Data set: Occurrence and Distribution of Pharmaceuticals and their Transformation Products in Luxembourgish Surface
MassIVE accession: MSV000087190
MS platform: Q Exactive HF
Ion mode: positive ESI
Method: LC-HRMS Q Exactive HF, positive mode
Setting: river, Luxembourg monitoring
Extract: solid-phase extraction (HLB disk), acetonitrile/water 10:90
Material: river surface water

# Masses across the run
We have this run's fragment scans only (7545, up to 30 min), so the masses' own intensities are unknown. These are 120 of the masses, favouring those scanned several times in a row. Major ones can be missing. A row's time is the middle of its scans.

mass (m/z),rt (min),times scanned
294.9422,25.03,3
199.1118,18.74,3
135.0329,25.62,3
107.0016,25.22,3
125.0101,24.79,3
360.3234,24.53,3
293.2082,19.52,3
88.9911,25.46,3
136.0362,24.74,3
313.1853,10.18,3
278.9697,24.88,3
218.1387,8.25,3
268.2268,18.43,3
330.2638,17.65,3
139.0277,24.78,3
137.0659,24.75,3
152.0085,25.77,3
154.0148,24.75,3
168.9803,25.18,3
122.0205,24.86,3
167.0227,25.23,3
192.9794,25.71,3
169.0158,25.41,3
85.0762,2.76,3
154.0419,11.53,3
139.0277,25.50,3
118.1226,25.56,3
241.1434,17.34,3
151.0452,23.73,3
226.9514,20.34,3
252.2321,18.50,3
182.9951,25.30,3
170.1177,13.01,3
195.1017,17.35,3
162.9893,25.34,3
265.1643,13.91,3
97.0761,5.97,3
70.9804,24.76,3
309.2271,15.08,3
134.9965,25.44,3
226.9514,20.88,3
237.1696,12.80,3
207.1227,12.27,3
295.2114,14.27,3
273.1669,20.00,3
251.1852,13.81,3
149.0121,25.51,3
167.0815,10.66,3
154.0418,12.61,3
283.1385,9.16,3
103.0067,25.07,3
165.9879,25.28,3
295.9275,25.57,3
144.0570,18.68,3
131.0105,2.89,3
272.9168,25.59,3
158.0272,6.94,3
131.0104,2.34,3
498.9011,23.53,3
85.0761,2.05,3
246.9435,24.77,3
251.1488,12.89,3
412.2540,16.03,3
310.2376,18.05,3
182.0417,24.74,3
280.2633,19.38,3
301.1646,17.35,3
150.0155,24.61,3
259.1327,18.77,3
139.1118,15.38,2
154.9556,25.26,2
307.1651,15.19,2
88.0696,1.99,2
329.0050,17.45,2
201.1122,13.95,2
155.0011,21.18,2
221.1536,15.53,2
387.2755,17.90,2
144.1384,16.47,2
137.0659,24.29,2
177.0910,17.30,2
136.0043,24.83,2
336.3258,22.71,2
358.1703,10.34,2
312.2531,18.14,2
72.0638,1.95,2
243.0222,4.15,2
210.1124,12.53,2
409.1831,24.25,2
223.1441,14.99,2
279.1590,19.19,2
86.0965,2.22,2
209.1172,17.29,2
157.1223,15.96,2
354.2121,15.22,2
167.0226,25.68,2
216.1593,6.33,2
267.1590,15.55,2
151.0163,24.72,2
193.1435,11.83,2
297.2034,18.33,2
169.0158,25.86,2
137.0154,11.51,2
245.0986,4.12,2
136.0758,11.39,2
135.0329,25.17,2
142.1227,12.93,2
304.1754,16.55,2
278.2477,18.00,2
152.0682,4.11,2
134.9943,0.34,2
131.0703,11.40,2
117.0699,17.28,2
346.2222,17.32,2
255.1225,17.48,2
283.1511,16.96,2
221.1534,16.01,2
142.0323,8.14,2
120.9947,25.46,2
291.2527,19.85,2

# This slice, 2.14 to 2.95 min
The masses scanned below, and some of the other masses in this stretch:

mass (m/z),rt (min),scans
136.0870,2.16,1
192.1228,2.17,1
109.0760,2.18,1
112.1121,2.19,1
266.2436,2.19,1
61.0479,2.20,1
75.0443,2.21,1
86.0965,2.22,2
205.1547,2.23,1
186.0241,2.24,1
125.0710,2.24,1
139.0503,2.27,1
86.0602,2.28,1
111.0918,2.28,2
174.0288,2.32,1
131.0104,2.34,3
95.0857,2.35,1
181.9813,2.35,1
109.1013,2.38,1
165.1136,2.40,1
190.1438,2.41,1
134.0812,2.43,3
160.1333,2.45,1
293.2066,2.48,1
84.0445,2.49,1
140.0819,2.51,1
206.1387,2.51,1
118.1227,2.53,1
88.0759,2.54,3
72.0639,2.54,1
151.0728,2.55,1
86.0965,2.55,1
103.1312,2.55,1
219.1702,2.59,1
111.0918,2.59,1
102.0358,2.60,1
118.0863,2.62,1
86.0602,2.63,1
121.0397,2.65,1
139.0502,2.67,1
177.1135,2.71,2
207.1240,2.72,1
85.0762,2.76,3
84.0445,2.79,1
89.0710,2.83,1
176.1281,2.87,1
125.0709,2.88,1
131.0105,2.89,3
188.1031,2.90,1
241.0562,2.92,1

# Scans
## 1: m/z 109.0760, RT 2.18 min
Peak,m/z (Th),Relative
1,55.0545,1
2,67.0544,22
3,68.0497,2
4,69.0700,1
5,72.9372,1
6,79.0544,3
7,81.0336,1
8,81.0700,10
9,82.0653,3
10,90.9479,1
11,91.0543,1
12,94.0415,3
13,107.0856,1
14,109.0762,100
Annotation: The ion is C6H9N2+. Likely class: Diazines.
Peak formulas, by exact mass: 55.0545: C4H7+ (C2H2N2 lost) | 67.0544: C5H7+ (CH2N2 lost) | 68.0497: C4H6N+ (C2H3N lost) | 82.0653: C5H8N+ (HCN lost) | 109.0762: C6H9N2+ precursor

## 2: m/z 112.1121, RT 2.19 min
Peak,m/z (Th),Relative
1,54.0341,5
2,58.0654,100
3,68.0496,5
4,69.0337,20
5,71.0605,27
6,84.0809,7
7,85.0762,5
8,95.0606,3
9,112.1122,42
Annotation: The ion is C7H14N+.
Peak formulas, by exact mass: 54.0341: C3H4N+ (C4H10 lost) | 58.0654: C3H8N+ (C4H6 lost) | 68.0496: C4H6N+ (C3H8 lost) | 84.0809: C5H10N+ (C2H4 lost) | 112.1122: C7H14N+ precursor
Structure candidates for C7H14N [M]+, most likely first: 1,1-dimethyl-3,6-dihydro-2H-pyridin-1-ium, C[N+]1(C)CC=CCC1, p=0.41 | C=CC1CC[N+]1(C)C (in silico), p=0.03 | none of these, p=0.56

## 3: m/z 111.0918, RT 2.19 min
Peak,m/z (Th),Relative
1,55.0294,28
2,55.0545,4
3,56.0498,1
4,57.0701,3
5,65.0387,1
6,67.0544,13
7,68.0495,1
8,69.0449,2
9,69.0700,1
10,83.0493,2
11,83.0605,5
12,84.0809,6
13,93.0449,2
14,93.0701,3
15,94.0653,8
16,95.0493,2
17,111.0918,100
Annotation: The ion is C6H11N2+.
Peak formulas, by exact mass: 55.0294: C2H3N2+ (C4H8 lost) | 55.0545: C4H7+ (C2H4N2 lost) | 57.0701: C4H9+ (C2H2N2 lost) | 67.0544: C5H7+ (CH4N2 lost) | 69.0449: C3H5N2+ (C3H6 lost) | 69.0700: C5H9+ (CH2N2 lost) | 83.0605: C4H7N2+ (C2H4 lost) | 84.0809: C5H10N+ (HCN lost) | 94.0653: C6H8N+ (NH3 lost) | 111.0918: C6H11N2+ precursor

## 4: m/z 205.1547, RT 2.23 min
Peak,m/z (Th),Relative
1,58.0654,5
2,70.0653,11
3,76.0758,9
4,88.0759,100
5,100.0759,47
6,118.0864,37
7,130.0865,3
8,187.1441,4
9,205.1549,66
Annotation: Ion C9H21N2O3+, likely [M+H]+ of C9H20N2O3; structure open.
Peak formulas, by exact mass: 58.0654: C3H8N+ | 70.0653: C4H8N+ | 76.0758: C3H10NO+ | 88.0759: C4H10NO+ | 100.0759: C5H10NO+ | 118.0864: C5H12NO2+ (C4H9NO lost) | 205.1549: C9H21N2O3+ precursor

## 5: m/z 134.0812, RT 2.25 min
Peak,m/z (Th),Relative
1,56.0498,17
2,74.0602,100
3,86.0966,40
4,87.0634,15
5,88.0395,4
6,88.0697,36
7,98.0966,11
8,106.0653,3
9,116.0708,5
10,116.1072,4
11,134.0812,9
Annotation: Ion C5H12NO3+, likely [M+H]+ of C5H11NO3; structure open. Likely class: Carboxylic acids and derivatives.
Peak formulas, by exact mass: 56.0498: C3H6N+ (C2H6O3 lost) | 74.0602: C3H8NO+ (C2H4O2 lost) | 88.0395: C3H6NO2+ (C2H6O lost) | 116.0708: C5H10NO2+ (H2O lost) | 134.0812: C5H12NO3+ precursor
Structure candidates for C5H11NO3 [M+H]+, most likely first: methyl (2S,3S)-2-amino-3-hydroxybutanoate, COC(=O)C(N)C(C)O, p=0.14 | methyl (2S)-2-amino-4-hydroxybutanoate, COC(=O)C(N)CCO (in silico), p=0.03 | none of these, p=0.83

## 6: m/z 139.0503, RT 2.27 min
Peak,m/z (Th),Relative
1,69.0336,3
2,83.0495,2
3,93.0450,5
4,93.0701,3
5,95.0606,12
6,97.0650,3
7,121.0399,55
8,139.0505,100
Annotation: C6H6N2O2, seen as [M+H]+. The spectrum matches Urocanic acid, O=C(O)C=Cc1cnc[nH]1 (MSI level 2).
Peak formulas, by exact mass: 93.0450: C5H5N2+ (CH2O2 lost) | 95.0606: C5H7N2+ (CO2 lost) | 121.0399: C6H5N2O+ (H2O lost) | 139.0505: C6H7N2O2+ precursor

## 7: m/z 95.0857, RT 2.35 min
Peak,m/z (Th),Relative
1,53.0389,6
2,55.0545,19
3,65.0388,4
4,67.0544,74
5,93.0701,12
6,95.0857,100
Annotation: The ion is C7H11+.
Peak formulas, by exact mass: 53.0389: C4H5+ (C3H6 lost) | 55.0545: C4H7+ (C3H4 lost) | 65.0388: C5H5+ (C2H6 lost) | 67.0544: C5H7+ (C2H4 lost) | 95.0857: C7H11+ precursor
Structure candidates for C7H12O [M+H-H2O]+, most likely first: 2E,4Z-Heptadien-1-ol, CCC=CC=CCO, p=0.11 | none of these, p=0.89

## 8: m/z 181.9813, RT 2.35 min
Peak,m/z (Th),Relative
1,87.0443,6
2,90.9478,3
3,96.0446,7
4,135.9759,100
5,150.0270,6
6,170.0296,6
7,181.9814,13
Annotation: Ion C4H9BrNO2+, likely [M+H]+ of C4H8BrNO2; structure open.
Peak formulas, by exact mass: 87.0443: C4H7O2+ (H2BrN lost) | 135.9759: C3H7BrN+ (CH2O2 lost) | 181.9814: C4H9BrNO2+ precursor

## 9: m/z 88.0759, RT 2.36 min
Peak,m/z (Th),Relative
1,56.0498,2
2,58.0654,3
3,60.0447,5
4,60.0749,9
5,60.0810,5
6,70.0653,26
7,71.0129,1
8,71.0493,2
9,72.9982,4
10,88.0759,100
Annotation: Ion C4H10NO+, likely [M+H]+ of C4H9NO; structure open.
Peak formulas, by exact mass: 56.0498: C3H6N+ (CH4O lost) | 58.0654: C3H8N+ (CH2O lost) | 60.0447: C2H6NO+ (C2H4 lost) | 60.0810: C3H10N+ (CO lost) | 70.0653: C4H8N+ (H2O lost) | 71.0493: C4H7O+ (NH3 lost) | 88.0759: C4H10NO+ precursor
Structure candidates for C4H9NO [M+H]+, most likely first: 2-(1-Aziridinyl)ethanol, OCCN1CC1, p=0.16 | butanal oxime, CCCC=NO, p=0.03 | N-propylformamide, CCCNC=O, p=0.03 | none of these, p=0.78

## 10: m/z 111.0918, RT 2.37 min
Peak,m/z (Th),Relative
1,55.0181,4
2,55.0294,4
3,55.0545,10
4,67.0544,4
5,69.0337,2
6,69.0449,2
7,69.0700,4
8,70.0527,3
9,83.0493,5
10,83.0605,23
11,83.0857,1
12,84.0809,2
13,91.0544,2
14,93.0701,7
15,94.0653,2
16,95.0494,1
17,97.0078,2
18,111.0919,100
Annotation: The ion is C6H11N2+.
Peak formulas, by exact mass: 55.0294: C2H3N2+ (C4H8 lost) | 55.0545: C4H7+ (C2H4N2 lost) | 67.0544: C5H7+ (CH4N2 lost) | 69.0449: C3H5N2+ (C3H6 lost) | 69.0700: C5H9+ (CH2N2 lost) | 83.0605: C4H7N2+ (C2H4 lost) | 84.0809: C5H10N+ (HCN lost) | 94.0653: C6H8N+ (NH3 lost) | 111.0919: C6H11N2+ precursor

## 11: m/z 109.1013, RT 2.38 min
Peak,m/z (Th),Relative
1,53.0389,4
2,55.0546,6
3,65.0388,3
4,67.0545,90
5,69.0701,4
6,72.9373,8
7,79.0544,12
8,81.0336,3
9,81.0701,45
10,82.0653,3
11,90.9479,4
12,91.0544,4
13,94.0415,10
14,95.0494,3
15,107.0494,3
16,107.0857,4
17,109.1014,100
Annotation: The ion is C8H13+.
Peak formulas, by exact mass: 55.0546: C4H7+ (C4H6 lost) | 67.0545: C5H7+ (C3H6 lost) | 69.0701: C5H9+ (C3H4 lost) | 79.0544: C6H7+ (C2H6 lost) | 81.0701: C6H9+ (C2H4 lost) | 109.1014: C8H13+ precursor

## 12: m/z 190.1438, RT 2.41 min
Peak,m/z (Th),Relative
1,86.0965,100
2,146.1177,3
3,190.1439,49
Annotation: Ion C9H20NO3+, likely [M+H]+ of C9H19NO3; structure open.
Peak formulas, by exact mass: 86.0965: C5H12N+ | 190.1439: C9H20NO3+ precursor

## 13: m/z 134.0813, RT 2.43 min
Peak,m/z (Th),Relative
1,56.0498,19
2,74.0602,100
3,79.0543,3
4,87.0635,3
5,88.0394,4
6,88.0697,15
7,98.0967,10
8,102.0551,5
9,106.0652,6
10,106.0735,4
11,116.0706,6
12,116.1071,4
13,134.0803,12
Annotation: Ion C5H12NO3+, likely [M+H]+ of C5H11NO3; structure open. Likely class: Carboxylic acids and derivatives.
Peak formulas, by exact mass: 56.0498: C3H6N+ (C2H6O3 lost) | 74.0602: C3H8NO+ (C2H4O2 lost) | 88.0394: C3H6NO2+ (C2H6O lost) | 102.0551: C4H8NO2+ (CH4O lost) | 116.0706: C5H10NO2+ (H2O lost) | 134.0803: C5H12NO3+ precursor
Structure candidates for C5H11NO3 [M+H]+, most likely first: methyl (2S,3S)-2-amino-3-hydroxybutanoate, COC(=O)C(N)C(C)O, p=0.14 | methyl (2S)-2-amino-4-hydroxybutanoate, COC(=O)C(N)CCO (in silico), p=0.03 | none of these, p=0.83

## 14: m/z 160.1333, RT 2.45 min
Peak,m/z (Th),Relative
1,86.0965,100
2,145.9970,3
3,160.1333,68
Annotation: The ion is C8H18NO2+.
Peak formulas, by exact mass: 86.0965: C5H12N+ (C3H6O2 lost) | 160.1333: C8H18NO2+ precursor

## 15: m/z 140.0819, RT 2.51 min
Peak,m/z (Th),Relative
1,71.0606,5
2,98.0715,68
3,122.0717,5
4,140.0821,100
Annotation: Ion C6H10N3O+, likely [M+H]+ of C6H9N3O; structure open.
Peak formulas, by exact mass: 71.0606: C3H7N2+ (C3H3NO lost) | 98.0715: C4H8N3+ (C2H2O lost) | 122.0717: C6H8N3+ (H2O lost) | 140.0821: C6H10N3O+ precursor
Structure candidates, most likely first: N-(2-methyl-1H-imidazol-5-yl)acetamide, CC(=O)Nc1cnc(C)[nH]1 as [M+H]+, p=0.15 | N-(3-methyl-1H-imidazol-3-ium-5-yl)acetamide, CC(=O)Nc1c[n+](C)c[nH]1 as [M+H]+, p=0.14 | none of these, p=0.71

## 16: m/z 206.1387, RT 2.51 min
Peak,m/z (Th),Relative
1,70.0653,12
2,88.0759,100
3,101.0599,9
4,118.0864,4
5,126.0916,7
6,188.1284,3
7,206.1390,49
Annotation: The ion is C9H20NO4+.
Peak formulas, by exact mass: 70.0653: C4H8N+ | 88.0759: C4H10NO+ | 101.0599: C5H9O2+ | 126.0916: C7H12NO+ | 206.1390: C9H20NO4+ precursor

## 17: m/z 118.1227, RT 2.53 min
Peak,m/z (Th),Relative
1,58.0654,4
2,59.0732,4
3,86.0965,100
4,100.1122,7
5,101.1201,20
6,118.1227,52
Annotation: The ion is C6H16NO+.
Peak formulas, by exact mass: 86.0965: C5H12N+ (CH4O lost) | 100.1122: C6H14N+ (H2O lost) | 118.1227: C6H16NO+ precursor
Structure candidates for C6H15NO [M+H]+, most likely first: N,N-diethylethanamine oxide, CC[N+]([O-])(CC)CC, p=0.11 | none of these, p=0.89

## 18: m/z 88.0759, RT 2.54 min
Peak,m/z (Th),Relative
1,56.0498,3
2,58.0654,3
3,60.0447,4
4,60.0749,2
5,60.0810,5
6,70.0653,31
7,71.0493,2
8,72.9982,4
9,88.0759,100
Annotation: The ion is C4H10NO+.
Peak formulas, by exact mass: 56.0498: C3H6N+ (CH4O lost) | 58.0654: C3H8N+ (CH2O lost) | 60.0447: C2H6NO+ (C2H4 lost) | 60.0810: C3H10N+ (CO lost) | 70.0653: C4H8N+ (H2O lost) | 71.0493: C4H7O+ (NH3 lost) | 88.0759: C4H10NO+ precursor

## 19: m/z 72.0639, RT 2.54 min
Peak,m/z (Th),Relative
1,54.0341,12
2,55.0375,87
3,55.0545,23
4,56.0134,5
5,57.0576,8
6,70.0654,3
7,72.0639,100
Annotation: The ion is C3H7N2+. What was isolated is the M+1 isotope of that ion.

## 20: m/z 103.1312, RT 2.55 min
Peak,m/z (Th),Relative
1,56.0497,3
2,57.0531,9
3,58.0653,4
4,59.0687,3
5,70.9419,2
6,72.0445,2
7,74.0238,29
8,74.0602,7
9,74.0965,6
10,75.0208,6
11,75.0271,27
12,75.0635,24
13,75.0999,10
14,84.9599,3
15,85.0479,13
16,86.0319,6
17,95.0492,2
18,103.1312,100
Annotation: The ion is C6H16N+. What was isolated is the M+1 isotope of that ion.

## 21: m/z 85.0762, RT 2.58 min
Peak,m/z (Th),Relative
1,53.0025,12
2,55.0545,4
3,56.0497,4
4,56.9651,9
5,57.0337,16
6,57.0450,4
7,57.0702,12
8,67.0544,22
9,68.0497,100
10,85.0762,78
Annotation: Ion C4H9N2+, likely [M+H]+ of C4H8N2; structure open.
Peak formulas, by exact mass: 56.0497: C3H6N+ (CH3N lost) | 68.0497: C4H6N+ (NH3 lost) | 85.0762: C4H9N2+ precursor

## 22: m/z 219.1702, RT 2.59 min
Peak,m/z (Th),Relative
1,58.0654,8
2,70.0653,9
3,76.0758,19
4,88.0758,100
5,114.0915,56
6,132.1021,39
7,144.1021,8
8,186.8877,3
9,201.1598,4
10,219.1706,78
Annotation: The ion is C10H23N2O3+.
Peak formulas, by exact mass: 58.0654: C3H8N+ | 70.0653: C4H8N+ | 76.0758: C3H10NO+ | 88.0758: C4H10NO+ | 114.0915: C6H12NO+ | 132.1021: C6H14NO2+ (C4H9NO lost) | 144.1021: C7H14NO2+ (C3H9NO lost) | 201.1598: C10H21N2O2+ (H2O lost) | 219.1706: C10H23N2O3+ precursor

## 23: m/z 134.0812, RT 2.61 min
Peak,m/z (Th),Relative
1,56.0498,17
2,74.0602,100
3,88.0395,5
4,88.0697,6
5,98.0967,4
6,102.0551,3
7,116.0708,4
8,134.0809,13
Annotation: Ion C5H12NO3+, likely [M+H]+ of C5H11NO3; structure open. Likely class: Carboxylic acids and derivatives.
Peak formulas, by exact mass: 56.0498: C3H6N+ (C2H6O3 lost) | 74.0602: C3H8NO+ (C2H4O2 lost) | 88.0395: C3H6NO2+ (C2H6O lost) | 116.0708: C5H10NO2+ (H2O lost) | 134.0809: C5H12NO3+ precursor
Structure candidates for C5H11NO3 [M+H]+, most likely first: methyl (2S,3S)-2-amino-3-hydroxybutanoate, COC(=O)C(N)C(C)O, p=0.14 | methyl (2S)-2-amino-4-hydroxybutanoate, COC(=O)C(N)CCO (in silico), p=0.03 | none of these, p=0.83

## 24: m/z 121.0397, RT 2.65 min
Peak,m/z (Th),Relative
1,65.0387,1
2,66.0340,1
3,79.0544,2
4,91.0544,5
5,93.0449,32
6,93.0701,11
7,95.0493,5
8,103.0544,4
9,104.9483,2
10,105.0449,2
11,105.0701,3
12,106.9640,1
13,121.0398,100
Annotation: The ion is C6H5N2O+.
Peak formulas, by exact mass: 93.0449: C5H5N2+ (CO lost) | 121.0398: C6H5N2O+ precursor

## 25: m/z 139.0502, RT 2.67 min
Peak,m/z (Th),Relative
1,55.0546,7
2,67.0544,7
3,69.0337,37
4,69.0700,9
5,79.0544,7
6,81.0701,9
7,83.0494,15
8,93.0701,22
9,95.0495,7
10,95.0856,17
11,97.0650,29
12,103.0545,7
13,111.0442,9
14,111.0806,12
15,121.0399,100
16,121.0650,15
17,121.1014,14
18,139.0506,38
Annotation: [M+H]+ of C6H6N2O2; best candidate, uncertain: Urocanic acid, O=C(O)C=Cc1cnc[nH]1.
Peak formulas, by exact mass: 55.0546: C4H7+ (C2N2O2 lost) | 67.0544: C5H7+ (CN2O2 lost) | 69.0337: C4H5O+ (C2H2N2O lost) | 83.0494: C5H7O+ (CN2O lost) | 121.0399: C6H5N2O+ (H2O lost) | 139.0506: C6H7N2O2+ precursor
Structure candidates for C6H6N2O2 [M+H]+, most likely first: Urocanic acid, O=C(O)C=Cc1cnc[nH]1, p=0.61 | none of these, p=0.39

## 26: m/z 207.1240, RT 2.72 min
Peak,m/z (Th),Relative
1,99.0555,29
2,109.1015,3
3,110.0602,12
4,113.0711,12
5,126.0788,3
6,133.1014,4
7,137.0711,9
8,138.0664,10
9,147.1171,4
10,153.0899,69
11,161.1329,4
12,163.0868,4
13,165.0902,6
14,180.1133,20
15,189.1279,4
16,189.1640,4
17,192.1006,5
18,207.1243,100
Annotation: Ion C10H15N4O+, likely [M+H]+ of C10H14N4O; structure open. A better scan would help confirm this.
Peak formulas, by exact mass: 99.0555: C4H7N2O+ | 110.0602: C6H8NO+ (C4H7N3 lost) | 113.0711: C5H9N2O+ (C5H6N2 lost) | 137.0711: C7H9N2O+ (C3H6N2 lost) | 138.0664: C6H8N3O+ (C4H7N lost) | 153.0899: C7H11N3O+• | 163.0868: C9H11N2O+ (CH4N2 lost) | 180.1133: C9H14N3O+ (HCN lost) | 207.1243: C10H15N4O+ precursor

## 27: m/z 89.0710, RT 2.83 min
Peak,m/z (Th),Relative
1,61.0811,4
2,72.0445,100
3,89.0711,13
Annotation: The ion is C3H9N2O+. May be an in-source fragment.
Peak formulas, by exact mass: 72.0445: C3H6NO+ (NH3 lost) | 89.0711: C3H9N2O+ precursor

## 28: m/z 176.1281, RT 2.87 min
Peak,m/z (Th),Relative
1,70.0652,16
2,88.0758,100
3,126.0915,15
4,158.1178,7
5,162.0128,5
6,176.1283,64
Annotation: Ion C8H18NO3+, likely [M+H]+ of C8H17NO3; structure open. Likely class: Carboxylic acids and derivatives.
Peak formulas, by exact mass: 70.0652: C4H8N+ | 88.0758: C4H10NO+ (C4H8O2 lost) | 126.0915: C7H12NO+ | 158.1178: C8H16NO2+ (H2O lost) | 176.1283: C8H18NO3+ precursor
Structure candidates for C8H17NO3 [M+H]+, most likely first: methyl 3-(2-hydroxypropylamino)-2-methylpropanoate, COC(=O)C(C)CNCC(C)O, p=0.11 | none of these, p=0.89

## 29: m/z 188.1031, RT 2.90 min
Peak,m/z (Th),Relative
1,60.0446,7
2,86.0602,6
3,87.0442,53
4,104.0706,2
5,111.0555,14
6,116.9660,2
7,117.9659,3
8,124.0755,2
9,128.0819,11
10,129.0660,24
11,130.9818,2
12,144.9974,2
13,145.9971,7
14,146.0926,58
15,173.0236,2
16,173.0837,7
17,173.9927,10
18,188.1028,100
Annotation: Ion C7H14N3O3+, likely [M+H]+ of C7H13N3O3; structure open.
Peak formulas, by exact mass: 60.0446: C2H6NO+ | 86.0602: C4H8NO+ | 87.0442: C4H7O2+ | 104.0706: C4H10NO2+ (C3H4N2O lost) | 111.0555: C5H7N2O+ (C2H7NO2 lost) | 128.0819: C5H10N3O+ (C2H4O2 lost) | 129.0660: C5H9N2O2+ (C2H5NO lost) | 146.0926: C5H12N3O2+ (C2H2O lost) | 188.1028: C7H14N3O3+ precursor
Structure candidates for C7H13N3O3 [M+H]+, most likely first: CC(=O)NC(=N)NCCCC(=O)O (in silico), p=0.07 | CC(=O)OC(=O)CCCN=C(N)N (in silico), p=0.04 | none of these, p=0.89

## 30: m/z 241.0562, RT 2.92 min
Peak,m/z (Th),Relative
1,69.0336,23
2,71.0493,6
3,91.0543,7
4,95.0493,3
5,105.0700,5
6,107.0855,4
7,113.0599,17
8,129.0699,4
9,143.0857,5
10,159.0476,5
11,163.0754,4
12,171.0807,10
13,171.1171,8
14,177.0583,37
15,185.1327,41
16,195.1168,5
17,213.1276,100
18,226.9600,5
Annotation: Reads as calcium adduct ion (CaC10H17O2S+).

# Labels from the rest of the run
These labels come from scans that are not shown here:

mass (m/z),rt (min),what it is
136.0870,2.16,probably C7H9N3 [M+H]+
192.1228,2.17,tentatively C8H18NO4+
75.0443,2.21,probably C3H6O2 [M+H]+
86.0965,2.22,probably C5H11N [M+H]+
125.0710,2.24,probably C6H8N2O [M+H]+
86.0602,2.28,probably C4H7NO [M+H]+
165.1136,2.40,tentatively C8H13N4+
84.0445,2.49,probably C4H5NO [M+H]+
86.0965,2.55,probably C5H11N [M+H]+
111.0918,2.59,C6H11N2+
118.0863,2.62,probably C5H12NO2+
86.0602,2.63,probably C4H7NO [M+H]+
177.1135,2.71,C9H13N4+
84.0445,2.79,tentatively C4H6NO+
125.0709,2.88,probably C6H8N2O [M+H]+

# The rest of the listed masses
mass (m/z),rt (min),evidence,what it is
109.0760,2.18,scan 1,C6H9N2+
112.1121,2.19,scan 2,C7H14N+
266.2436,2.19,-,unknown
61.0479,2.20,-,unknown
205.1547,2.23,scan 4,probably C9H20N2O3 [M+H]+
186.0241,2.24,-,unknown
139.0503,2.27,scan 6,"putatively Urocanic acid, C6H6N2O2 [M+H]+"
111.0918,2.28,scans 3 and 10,C6H11N2+
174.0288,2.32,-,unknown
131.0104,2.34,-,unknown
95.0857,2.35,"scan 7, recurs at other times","C7H11+ (perhaps background, or a peak's tail)"
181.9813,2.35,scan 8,probably C4H8BrNO2 [M+H]+
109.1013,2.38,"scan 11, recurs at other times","C8H13+ (perhaps background, or a peak's tail)"
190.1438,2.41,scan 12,probably C9H19NO3 [M+H]+
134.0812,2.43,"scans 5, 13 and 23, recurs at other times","probably C5H11NO3 [M+H]+ (perhaps background, or a peak's tail)"
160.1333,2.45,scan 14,C8H18NO2+
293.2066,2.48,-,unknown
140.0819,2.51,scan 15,probably C6H9N3O [M+H]+
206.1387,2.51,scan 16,C9H20NO4+
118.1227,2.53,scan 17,C6H16NO+
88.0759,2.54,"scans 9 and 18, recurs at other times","probably C4H9NO [M+H]+ (perhaps background, or a peak's tail)"
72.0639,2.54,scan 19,perhaps an isotope peak of C3H7N2+
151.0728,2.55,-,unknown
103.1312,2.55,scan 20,perhaps an isotope peak of C6H16N+
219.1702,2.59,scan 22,C10H23N2O3+
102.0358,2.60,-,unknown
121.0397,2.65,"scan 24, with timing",probably [M+H-H2O]+ of the molecule that gives 139.0502 (tentatively Urocanic acid)
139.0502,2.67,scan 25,"tentatively Urocanic acid, C6H6N2O2 [M+H]+"
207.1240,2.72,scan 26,probably C10H14N4O [M+H]+
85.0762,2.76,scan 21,probably C4H8N2 [M+H]+
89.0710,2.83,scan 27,C3H9N2O+
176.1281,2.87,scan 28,probably C8H17NO3 [M+H]+
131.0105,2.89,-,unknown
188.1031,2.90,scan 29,probably C7H13N3O3 [M+H]+
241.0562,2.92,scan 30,probably a calcium adduct ion

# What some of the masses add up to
- At 2.67 min, 2 masses probably come from one molecule, tentatively Urocanic acid (C6H6N2O2): 139.0502 [M+H]+ and 121.0397 [M+H-H2O]+.